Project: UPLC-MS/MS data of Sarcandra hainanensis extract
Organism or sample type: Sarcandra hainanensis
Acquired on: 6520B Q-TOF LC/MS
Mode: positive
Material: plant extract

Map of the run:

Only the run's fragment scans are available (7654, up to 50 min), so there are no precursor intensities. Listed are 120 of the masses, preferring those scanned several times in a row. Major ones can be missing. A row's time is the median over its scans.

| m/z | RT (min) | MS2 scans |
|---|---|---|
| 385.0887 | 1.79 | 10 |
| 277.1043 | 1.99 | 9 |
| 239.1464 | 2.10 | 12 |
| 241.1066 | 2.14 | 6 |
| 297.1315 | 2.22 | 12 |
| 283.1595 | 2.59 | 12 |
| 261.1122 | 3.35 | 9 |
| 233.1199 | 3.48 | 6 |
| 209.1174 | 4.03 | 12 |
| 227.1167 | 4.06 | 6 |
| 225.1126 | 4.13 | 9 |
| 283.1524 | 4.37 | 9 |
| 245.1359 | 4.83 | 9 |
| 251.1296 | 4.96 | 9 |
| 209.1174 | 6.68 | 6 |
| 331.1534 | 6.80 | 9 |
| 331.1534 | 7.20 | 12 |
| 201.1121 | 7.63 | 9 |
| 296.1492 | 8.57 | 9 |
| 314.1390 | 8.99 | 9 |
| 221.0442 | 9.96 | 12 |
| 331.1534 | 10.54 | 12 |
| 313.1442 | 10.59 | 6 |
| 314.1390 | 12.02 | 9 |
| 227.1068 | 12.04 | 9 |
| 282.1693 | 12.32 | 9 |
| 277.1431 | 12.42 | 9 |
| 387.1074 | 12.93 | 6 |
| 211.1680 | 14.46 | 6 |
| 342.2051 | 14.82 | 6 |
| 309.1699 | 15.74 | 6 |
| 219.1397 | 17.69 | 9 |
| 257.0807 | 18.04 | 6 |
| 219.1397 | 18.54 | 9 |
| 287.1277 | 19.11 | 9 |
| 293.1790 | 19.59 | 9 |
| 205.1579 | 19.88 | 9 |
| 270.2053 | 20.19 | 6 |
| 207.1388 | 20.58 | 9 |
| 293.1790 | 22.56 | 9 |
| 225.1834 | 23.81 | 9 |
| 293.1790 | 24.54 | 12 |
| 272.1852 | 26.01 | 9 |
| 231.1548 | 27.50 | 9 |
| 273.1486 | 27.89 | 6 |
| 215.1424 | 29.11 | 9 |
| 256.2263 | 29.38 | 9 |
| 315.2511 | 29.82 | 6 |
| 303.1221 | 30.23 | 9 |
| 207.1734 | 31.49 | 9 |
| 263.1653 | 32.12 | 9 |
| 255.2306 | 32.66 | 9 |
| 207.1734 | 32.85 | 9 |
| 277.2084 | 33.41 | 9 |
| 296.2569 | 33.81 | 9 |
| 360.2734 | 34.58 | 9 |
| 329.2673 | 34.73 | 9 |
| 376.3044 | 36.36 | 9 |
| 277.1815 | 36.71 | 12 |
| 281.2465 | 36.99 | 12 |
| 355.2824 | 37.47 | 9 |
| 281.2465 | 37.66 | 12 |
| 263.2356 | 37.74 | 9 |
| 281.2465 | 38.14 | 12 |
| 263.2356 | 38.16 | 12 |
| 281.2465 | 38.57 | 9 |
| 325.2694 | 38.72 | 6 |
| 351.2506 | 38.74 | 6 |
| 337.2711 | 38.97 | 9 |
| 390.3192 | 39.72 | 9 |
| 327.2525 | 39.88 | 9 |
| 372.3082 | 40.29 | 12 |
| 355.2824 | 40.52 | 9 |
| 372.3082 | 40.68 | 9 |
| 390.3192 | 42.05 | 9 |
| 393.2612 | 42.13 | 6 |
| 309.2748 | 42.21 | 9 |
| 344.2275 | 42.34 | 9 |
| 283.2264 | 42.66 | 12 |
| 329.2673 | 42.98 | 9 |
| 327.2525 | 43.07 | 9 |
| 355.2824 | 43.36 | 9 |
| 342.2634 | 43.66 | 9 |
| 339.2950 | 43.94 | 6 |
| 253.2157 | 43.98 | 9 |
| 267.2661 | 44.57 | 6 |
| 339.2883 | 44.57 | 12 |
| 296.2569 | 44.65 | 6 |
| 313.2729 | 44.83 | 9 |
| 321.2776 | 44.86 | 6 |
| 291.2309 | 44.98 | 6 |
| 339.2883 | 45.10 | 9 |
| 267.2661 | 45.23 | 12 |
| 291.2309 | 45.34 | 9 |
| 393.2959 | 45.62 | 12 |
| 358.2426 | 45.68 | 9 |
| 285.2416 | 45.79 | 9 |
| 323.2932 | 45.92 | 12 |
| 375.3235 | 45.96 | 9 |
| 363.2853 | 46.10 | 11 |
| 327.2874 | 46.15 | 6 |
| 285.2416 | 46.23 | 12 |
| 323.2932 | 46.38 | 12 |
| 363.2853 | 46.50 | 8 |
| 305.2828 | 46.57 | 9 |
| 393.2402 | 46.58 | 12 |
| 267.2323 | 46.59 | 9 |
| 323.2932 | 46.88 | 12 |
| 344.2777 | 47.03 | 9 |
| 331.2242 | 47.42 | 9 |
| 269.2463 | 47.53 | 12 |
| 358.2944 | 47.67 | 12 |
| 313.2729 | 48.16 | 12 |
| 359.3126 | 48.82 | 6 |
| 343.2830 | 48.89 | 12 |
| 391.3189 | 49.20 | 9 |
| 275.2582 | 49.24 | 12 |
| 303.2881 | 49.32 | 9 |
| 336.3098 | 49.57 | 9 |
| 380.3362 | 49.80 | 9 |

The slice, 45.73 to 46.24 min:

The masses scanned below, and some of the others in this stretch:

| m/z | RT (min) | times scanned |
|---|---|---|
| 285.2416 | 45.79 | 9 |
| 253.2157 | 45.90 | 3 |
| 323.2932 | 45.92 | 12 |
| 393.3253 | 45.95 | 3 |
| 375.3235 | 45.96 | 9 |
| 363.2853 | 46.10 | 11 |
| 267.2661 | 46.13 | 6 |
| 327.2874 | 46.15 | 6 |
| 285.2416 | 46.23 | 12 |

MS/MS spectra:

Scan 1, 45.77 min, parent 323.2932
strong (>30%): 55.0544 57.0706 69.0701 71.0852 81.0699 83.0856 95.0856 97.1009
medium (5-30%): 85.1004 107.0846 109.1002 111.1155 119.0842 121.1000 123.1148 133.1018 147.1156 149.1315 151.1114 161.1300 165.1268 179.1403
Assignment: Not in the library, but it fragments like FA 22:1 offset by -16.0313 = -CH4. So [M+H]+ of C21H38O2. The formula is firmer than the structure.
Annotated peaks: 55.0544 C4H7+; 57.0706 C4H9+; 69.0701 C5H9+; 71.0852 C5H11+; 81.0699 C6H9+; 83.0856 C6H11+; 85.1004 C6H13+; 95.0856 C7H11+; 97.1009 C7H13+; 107.0846 C8H11+; 109.1002 C8H13+; 111.1155 C8H15+; 119.0842 C9H11+; 123.1148 C9H15+; 147.1156 C11H15+; 149.1315 C11H17+

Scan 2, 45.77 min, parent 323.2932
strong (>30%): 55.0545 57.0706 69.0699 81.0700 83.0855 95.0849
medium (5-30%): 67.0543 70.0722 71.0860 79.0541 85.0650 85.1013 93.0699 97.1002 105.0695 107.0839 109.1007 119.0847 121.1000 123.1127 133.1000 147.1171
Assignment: The ion is C21H39O2+. (p = 1.00).
Annotated peaks: 55.0545 C4H7+; 57.0706 C4H9+; 67.0543 C5H7+; 69.0699 C5H9+; 71.0860 C5H11+; 79.0541 C6H7+; 81.0700 C6H9+; 83.0855 C6H11+; 85.0650 C5H9O+; 85.1013 C6H13+; 93.0699 C7H9+; 95.0849 C7H11+; 97.1002 C7H13+; 105.0695 C8H9+; 107.0839 C8H11+; 109.1007 C8H13+; 119.0847 C9H11+; 147.1171 C11H15+

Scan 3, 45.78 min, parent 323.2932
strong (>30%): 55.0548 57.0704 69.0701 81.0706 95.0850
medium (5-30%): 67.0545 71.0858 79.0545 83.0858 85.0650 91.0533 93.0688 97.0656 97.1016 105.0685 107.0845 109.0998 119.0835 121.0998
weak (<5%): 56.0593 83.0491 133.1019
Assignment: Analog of FA 22:1; mass difference -16.0313, -CH4. Ion C21H39O2+, neutral C21H38O2. The link is tentative.
Annotated peaks: 55.0548 C4H7+; 57.0704 C4H9+; 67.0545 C5H7+; 69.0701 C5H9+; 71.0858 C5H11+; 79.0545 C6H7+; 81.0706 C6H9+; 83.0491 C5H7O+; 83.0858 C6H11+; 85.0650 C5H9O+; 91.0533 C7H7+; 93.0688 C7H9+; 95.0850 C7H11+; 97.0656 C6H9O+; 97.1016 C7H13+; 105.0685 C8H9+; 107.0845 C8H11+; 109.0998 C8H13+; 119.0835 C9H11+

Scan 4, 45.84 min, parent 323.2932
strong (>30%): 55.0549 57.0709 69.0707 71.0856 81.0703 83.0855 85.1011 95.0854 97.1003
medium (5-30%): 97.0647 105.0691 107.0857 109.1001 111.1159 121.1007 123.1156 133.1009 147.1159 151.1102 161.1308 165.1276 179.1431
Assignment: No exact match. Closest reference: FA 22:1 ([M+H]+ 339.3258), shifted by -16.0313 (-CH4). So [M+H]+ of C21H38O2. The scaffold is a hypothesis.
Annotated peaks: 55.0549 C4H7+; 57.0709 C4H9+; 69.0707 C5H9+; 71.0856 C5H11+; 81.0703 C6H9+; 83.0855 C6H11+; 85.1011 C6H13+; 95.0854 C7H11+; 97.0647 C6H9O+; 97.1003 C7H13+; 105.0691 C8H9+; 107.0857 C8H11+; 109.1001 C8H13+; 111.1159 C8H15+; 123.1156 C9H15+; 147.1159 C11H15+; 161.1308 C12H17+

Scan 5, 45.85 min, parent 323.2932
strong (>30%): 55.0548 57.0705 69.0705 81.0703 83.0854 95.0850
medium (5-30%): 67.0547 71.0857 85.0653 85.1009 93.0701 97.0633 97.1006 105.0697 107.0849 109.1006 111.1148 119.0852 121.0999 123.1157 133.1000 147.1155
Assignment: The ion is C21H39O2+. (p = 1.00).
Annotated peaks: 55.0548 C4H7+; 57.0705 C4H9+; 67.0547 C5H7+; 69.0705 C5H9+; 71.0857 C5H11+; 81.0703 C6H9+; 83.0854 C6H11+; 85.0653 C5H9O+; 85.1009 C6H13+; 93.0701 C7H9+; 95.0850 C7H11+; 97.0633 C6H9O+; 97.1006 C7H13+; 105.0697 C8H9+; 107.0849 C8H11+; 109.1006 C8H13+; 111.1148 C8H15+; 119.0852 C9H11+; 123.1157 C9H15+; 147.1155 C11H15+

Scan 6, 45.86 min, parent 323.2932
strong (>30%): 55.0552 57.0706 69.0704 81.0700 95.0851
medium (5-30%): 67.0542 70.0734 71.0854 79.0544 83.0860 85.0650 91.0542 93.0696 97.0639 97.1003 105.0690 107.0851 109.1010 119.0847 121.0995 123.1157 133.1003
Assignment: The ion is C21H39O2+. (p = 1.00).
Annotated peaks: 55.0552 C4H7+; 57.0706 C4H9+; 67.0542 C5H7+; 69.0704 C5H9+; 71.0854 C5H11+; 79.0544 C6H7+; 81.0700 C6H9+; 83.0860 C6H11+; 85.0650 C5H9O+; 91.0542 C7H7+; 93.0696 C7H9+; 95.0851 C7H11+; 97.0639 C6H9O+; 97.1003 C7H13+; 105.0690 C8H9+; 107.0851 C8H11+; 109.1010 C8H13+; 119.0847 C9H11+; 123.1157 C9H15+

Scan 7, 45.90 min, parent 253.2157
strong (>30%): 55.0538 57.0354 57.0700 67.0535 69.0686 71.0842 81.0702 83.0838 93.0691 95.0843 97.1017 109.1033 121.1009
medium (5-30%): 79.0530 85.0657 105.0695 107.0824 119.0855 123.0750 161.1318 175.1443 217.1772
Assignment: The ion is C16H29O2+. (p = 0.98).
Annotated peaks: 55.0538 C4H7+; 57.0700 C4H9+; 67.0535 C5H7+; 69.0686 C5H9+; 71.0842 C5H11+; 79.0530 C6H7+; 81.0702 C6H9+; 83.0838 C6H11+; 85.0657 C5H9O+; 93.0691 C7H9+; 95.0843 C7H11+; 97.1017 C7H13+; 105.0695 C8H9+; 119.0855 C9H11+

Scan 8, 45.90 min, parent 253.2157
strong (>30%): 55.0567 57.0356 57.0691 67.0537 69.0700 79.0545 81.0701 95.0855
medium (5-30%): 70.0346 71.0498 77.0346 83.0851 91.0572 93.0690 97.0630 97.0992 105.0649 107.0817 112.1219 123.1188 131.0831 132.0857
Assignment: The ion is C16H29O2+. (p = 1.00).
Annotated peaks: 57.0691 C4H9+; 67.0537 C5H7+; 69.0700 C5H9+; 71.0498 C4H7O+; 79.0545 C6H7+; 81.0701 C6H9+; 83.0851 C6H11+; 93.0690 C7H9+; 95.0855 C7H11+; 97.0630 C6H9O+; 97.0992 C7H13+

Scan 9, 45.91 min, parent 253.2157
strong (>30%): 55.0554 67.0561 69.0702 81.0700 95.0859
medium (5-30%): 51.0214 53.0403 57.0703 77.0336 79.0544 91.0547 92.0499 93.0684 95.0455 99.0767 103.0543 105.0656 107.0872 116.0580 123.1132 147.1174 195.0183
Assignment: The ion is C16H29O2+. (p = 1.00).
Annotated peaks: 51.0214 C4H3+; 55.0554 C4H7+; 57.0703 C4H9+; 69.0702 C5H9+; 79.0544 C6H7+; 81.0700 C6H9+; 91.0547 C7H7+; 93.0684 C7H9+; 95.0859 C7H11+; 103.0543 C8H7+

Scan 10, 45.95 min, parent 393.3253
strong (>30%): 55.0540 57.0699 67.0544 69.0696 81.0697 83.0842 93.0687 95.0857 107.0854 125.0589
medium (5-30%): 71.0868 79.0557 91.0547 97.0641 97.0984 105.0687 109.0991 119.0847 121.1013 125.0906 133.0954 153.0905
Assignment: Small ions: 107.0854 C8H11+, 95.0857 C7H11+, 91.0547 C7H7+, 83.0842 C6H11+, 81.0697 C6H9+, 69.0696 C5H9+, 67.0544 C5H7+, 57.0699 C4H9+, 55.0540 C4H7+. Formula: undetermined. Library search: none.

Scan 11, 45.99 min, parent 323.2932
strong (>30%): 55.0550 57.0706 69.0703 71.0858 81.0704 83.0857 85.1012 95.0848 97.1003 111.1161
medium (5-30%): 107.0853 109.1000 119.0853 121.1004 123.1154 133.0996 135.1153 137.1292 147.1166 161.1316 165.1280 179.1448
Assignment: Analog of FA 18:2; mass difference +42.0470, +C3H6. So [M+H]+ of C21H38O2. Most simply C3H6 more (longer chain), position undetermined. The scaffold is a hypothesis.
Annotated peaks: 57.0706 C4H9+; 69.0703 C5H9+; 71.0858 C5H11+; 81.0704 C6H9+; 83.0857 C6H11+; 85.1012 C6H13+; 95.0848 C7H11+; 97.1003 C7H13+; 107.0853 C8H11+; 109.1000 C8H13+; 111.1161 C8H15+; 119.0853 C9H11+; 123.1154 C9H15+; 135.1153 C10H15+; 147.1166 C11H15+; 161.1316 C12H17+; 165.1280 C11H17O+

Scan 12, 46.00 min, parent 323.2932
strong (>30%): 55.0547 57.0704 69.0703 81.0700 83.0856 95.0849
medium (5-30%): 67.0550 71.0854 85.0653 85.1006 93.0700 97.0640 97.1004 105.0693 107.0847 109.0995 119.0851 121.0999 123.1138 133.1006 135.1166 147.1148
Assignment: The ion is C21H39O2+. (p = 1.00). Class: Fatty Acyls.
Annotated peaks: 55.0547 C4H7+; 57.0704 C4H9+; 67.0550 C5H7+; 69.0703 C5H9+; 71.0854 C5H11+; 81.0700 C6H9+; 83.0856 C6H11+; 85.0653 C5H9O+; 85.1006 C6H13+; 93.0700 C7H9+; 95.0849 C7H11+; 97.0640 C6H9O+; 97.1004 C7H13+; 105.0693 C8H9+; 107.0847 C8H11+; 109.0995 C8H13+; 119.0851 C9H11+; 135.1166 C10H15+; 147.1148 C11H15+

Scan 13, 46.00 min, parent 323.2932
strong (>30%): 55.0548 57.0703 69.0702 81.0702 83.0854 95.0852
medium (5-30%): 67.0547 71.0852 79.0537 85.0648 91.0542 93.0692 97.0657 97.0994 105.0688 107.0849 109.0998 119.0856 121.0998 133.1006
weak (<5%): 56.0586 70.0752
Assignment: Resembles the [M+H]+ spectrum of FA 22:1 (m/z 339.3258); the precursor differs by -CH4. Ion C21H39O2+, neutral C21H38O2. The link is tentative.
Annotated peaks: 55.0548 C4H7+; 57.0703 C4H9+; 67.0547 C5H7+; 69.0702 C5H9+; 71.0852 C5H11+; 79.0537 C6H7+; 81.0702 C6H9+; 83.0854 C6H11+; 85.0648 C5H9O+; 91.0542 C7H7+; 93.0692 C7H9+; 95.0852 C7H11+; 97.0657 C6H9O+; 97.0994 C7H13+; 105.0688 C8H9+; 107.0849 C8H11+; 109.0998 C8H13+; 119.0856 C9H11+

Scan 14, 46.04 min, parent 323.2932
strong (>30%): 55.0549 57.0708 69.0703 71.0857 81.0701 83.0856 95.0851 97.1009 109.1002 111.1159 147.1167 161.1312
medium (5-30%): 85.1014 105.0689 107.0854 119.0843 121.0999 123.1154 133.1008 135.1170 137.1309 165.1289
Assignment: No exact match. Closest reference: FA 22:1 ([M+H]+ 339.3258), shifted by -16.0313 (-CH4). Likely C21H38O2, observed as [M+H]+. The formula is firmer than the structure.
Annotated peaks: 55.0549 C4H7+; 57.0708 C4H9+; 69.0703 C5H9+; 71.0857 C5H11+; 81.0701 C6H9+; 83.0856 C6H11+; 85.1014 C6H13+; 95.0851 C7H11+; 97.1009 C7H13+; 105.0689 C8H9+; 107.0854 C8H11+; 109.1002 C8H13+; 111.1159 C8H15+; 119.0843 C9H11+; 123.1154 C9H15+; 135.1170 C10H15+; 137.1309 C10H17+; 147.1167 C11H15+; 161.1312 C12H17+

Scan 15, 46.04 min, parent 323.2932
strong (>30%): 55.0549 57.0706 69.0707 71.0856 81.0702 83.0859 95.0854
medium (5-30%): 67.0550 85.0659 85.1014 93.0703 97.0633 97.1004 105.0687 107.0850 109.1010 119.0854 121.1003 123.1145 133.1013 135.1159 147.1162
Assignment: The ion is C21H39O2+. (p = 1.00). Class: Fatty Acyls.
Annotated peaks: 55.0549 C4H7+; 57.0706 C4H9+; 67.0550 C5H7+; 69.0707 C5H9+; 71.0856 C5H11+; 81.0702 C6H9+; 83.0859 C6H11+; 85.0659 C5H9O+; 85.1014 C6H13+; 93.0703 C7H9+; 95.0854 C7H11+; 97.0633 C6H9O+; 97.1004 C7H13+; 105.0687 C8H9+; 107.0850 C8H11+; 109.1010 C8H13+; 119.0854 C9H11+; 135.1159 C10H15+; 147.1162 C11H15+

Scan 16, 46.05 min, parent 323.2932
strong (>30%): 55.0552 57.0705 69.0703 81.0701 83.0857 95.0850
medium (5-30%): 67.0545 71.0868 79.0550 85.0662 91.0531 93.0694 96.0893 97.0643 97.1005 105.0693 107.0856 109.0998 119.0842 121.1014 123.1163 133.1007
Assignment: The ion is C21H39O2+. (p = 1.00).
Annotated peaks: 55.0552 C4H7+; 57.0705 C4H9+; 67.0545 C5H7+; 69.0703 C5H9+; 79.0550 C6H7+; 81.0701 C6H9+; 83.0857 C6H11+; 91.0531 C7H7+; 93.0694 C7H9+; 95.0850 C7H11+; 97.0643 C6H9O+; 97.1005 C7H13+; 105.0693 C8H9+; 107.0856 C8H11+; 109.0998 C8H13+; 119.0842 C9H11+; 123.1163 C9H15+

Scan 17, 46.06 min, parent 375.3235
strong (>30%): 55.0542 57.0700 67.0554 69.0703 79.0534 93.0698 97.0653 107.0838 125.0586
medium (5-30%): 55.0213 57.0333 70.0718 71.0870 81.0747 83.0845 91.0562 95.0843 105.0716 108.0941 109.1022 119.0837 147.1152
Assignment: Ion formula probably C25H43O2+. (p = 0.52).
Annotated peaks: 55.0542 C4H7+; 57.0333 C3H5O+; 57.0700 C4H9+; 67.0554 C5H7+; 69.0703 C5H9+; 79.0534 C6H7+; 83.0845 C6H11+; 93.0698 C7H9+; 95.0843 C7H11+; 97.0653 C6H9O+; 107.0838 C8H11+; 119.0837 C9H11+; 125.0586 C7H9O2+; 147.1152 C11H15+

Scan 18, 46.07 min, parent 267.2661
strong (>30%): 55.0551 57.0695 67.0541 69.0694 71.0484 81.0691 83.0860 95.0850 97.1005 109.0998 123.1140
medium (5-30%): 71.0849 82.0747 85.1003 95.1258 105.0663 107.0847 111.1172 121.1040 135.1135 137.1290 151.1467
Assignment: The ion is C18H35O+. (p = 1.00). Class: Fatty Acyls.
Annotated peaks: 55.0551 C4H7+; 57.0695 C4H9+; 67.0541 C5H7+; 69.0694 C5H9+; 71.0484 C4H7O+; 71.0849 C5H11+; 81.0691 C6H9+; 83.0860 C6H11+; 85.1003 C6H13+; 95.0850 C7H11+; 97.1005 C7H13+; 107.0847 C8H11+; 109.0998 C8H13+; 111.1172 C8H15+; 151.1467 C11H19+

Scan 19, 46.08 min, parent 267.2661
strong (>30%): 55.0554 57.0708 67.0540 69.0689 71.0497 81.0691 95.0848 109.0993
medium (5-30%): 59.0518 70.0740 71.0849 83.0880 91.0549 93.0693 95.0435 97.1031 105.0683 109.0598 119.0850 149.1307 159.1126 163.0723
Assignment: Ion C18H35O+, likely [M+H]+ of C18H34O; structure open. (p = 0.92).
Annotated peaks: 55.0554 C4H7+; 57.0708 C4H9+; 67.0540 C5H7+; 69.0689 C5H9+; 71.0497 C4H7O+; 71.0849 C5H11+; 81.0691 C6H9+; 93.0693 C7H9+; 95.0848 C7H11+; 109.0993 C8H13+

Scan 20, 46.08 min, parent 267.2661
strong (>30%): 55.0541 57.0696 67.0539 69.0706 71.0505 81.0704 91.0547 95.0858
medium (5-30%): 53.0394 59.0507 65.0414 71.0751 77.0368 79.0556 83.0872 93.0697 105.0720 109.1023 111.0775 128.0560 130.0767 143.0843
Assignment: The ion is C18H35O+. (p = 1.00).
Annotated peaks: 53.0394 C4H5+; 55.0541 C4H7+; 57.0696 C4H9+; 67.0539 C5H7+; 69.0706 C5H9+; 81.0704 C6H9+; 93.0697 C7H9+; 95.0858 C7H11+

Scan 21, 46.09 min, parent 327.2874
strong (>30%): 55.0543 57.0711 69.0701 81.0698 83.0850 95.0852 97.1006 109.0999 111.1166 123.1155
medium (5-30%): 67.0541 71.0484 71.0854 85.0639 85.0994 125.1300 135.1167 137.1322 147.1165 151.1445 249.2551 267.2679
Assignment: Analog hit: MG 18:1 | [M+H-H2O]+ | delta -12.0000 | -C. That gives C20H39O3+. The formula is firmer than the structure.
Annotated peaks: 55.0543 C4H7+; 57.0711 C4H9+; 67.0541 C5H7+; 69.0701 C5H9+; 71.0484 C4H7O+; 71.0854 C5H11+; 81.0698 C6H9+; 83.0850 C6H11+; 85.0639 C5H9O+; 85.0994 C6H13+; 95.0852 C7H11+; 97.1006 C7H13+; 109.0999 C8H13+; 111.1166 C8H15+; 123.1155 C9H15+; 135.1167 C10H15+; 137.1322 C10H17+

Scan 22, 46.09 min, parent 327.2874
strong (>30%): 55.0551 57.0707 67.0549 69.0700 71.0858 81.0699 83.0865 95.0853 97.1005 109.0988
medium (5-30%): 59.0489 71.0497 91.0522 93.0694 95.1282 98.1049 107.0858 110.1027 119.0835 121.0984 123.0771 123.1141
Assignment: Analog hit: MG 18:1 | [M+H-H2O]+ | delta -12.0000 | -C. Ion formula C20H39O3+. The scaffold is a hypothesis.
Annotated peaks: 55.0551 C4H7+; 57.0707 C4H9+; 59.0489 C3H7O+; 67.0549 C5H7+; 69.0700 C5H9+; 71.0497 C4H7O+; 71.0858 C5H11+; 81.0699 C6H9+; 83.0865 C6H11+; 91.0522 C7H7+; 93.0694 C7H9+; 95.0853 C7H11+; 97.1005 C7H13+; 107.0858 C8H11+

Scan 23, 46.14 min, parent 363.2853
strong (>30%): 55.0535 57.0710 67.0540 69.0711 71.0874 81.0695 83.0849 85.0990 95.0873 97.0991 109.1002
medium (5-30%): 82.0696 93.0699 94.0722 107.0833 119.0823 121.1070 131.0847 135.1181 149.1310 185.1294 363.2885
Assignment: Small ions: 93.0699 C7H9+, 83.0849 C6H11+, 81.0695 C6H9+, 67.0540 C5H7+, 57.0710 C4H9+, 55.0535 C4H7+. Formula: undetermined. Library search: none.

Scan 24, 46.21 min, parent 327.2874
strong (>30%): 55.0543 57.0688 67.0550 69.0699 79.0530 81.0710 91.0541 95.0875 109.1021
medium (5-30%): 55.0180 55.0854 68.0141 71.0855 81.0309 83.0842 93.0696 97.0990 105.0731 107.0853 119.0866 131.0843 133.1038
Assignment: Ion formula probably C20H39O3+. (p = 0.56).
Annotated peaks: 55.0180 C3H3O+; 55.0543 C4H7+; 57.0688 C4H9+; 67.0550 C5H7+; 69.0699 C5H9+; 71.0855 C5H11+; 79.0530 C6H7+; 81.0710 C6H9+; 83.0842 C6H11+; 91.0541 C7H7+; 93.0696 C7H9+; 107.0853 C8H11+; 109.1021 C8H13+

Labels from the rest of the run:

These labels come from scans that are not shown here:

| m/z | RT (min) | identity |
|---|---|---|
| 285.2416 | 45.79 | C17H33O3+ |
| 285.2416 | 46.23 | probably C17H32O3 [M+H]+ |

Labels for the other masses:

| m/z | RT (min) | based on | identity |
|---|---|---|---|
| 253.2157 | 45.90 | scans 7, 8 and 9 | C16H29O2+ |
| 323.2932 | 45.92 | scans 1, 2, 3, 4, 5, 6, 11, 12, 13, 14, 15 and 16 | probably C21H38O2 [M+H]+ |
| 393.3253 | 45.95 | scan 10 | unknown |
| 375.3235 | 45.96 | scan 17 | tentatively C25H43O2+ |
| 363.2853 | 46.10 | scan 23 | unknown |
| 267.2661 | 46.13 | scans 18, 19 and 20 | probably C18H34O [M+H]+ |
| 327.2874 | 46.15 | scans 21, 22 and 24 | C20H39O3+ |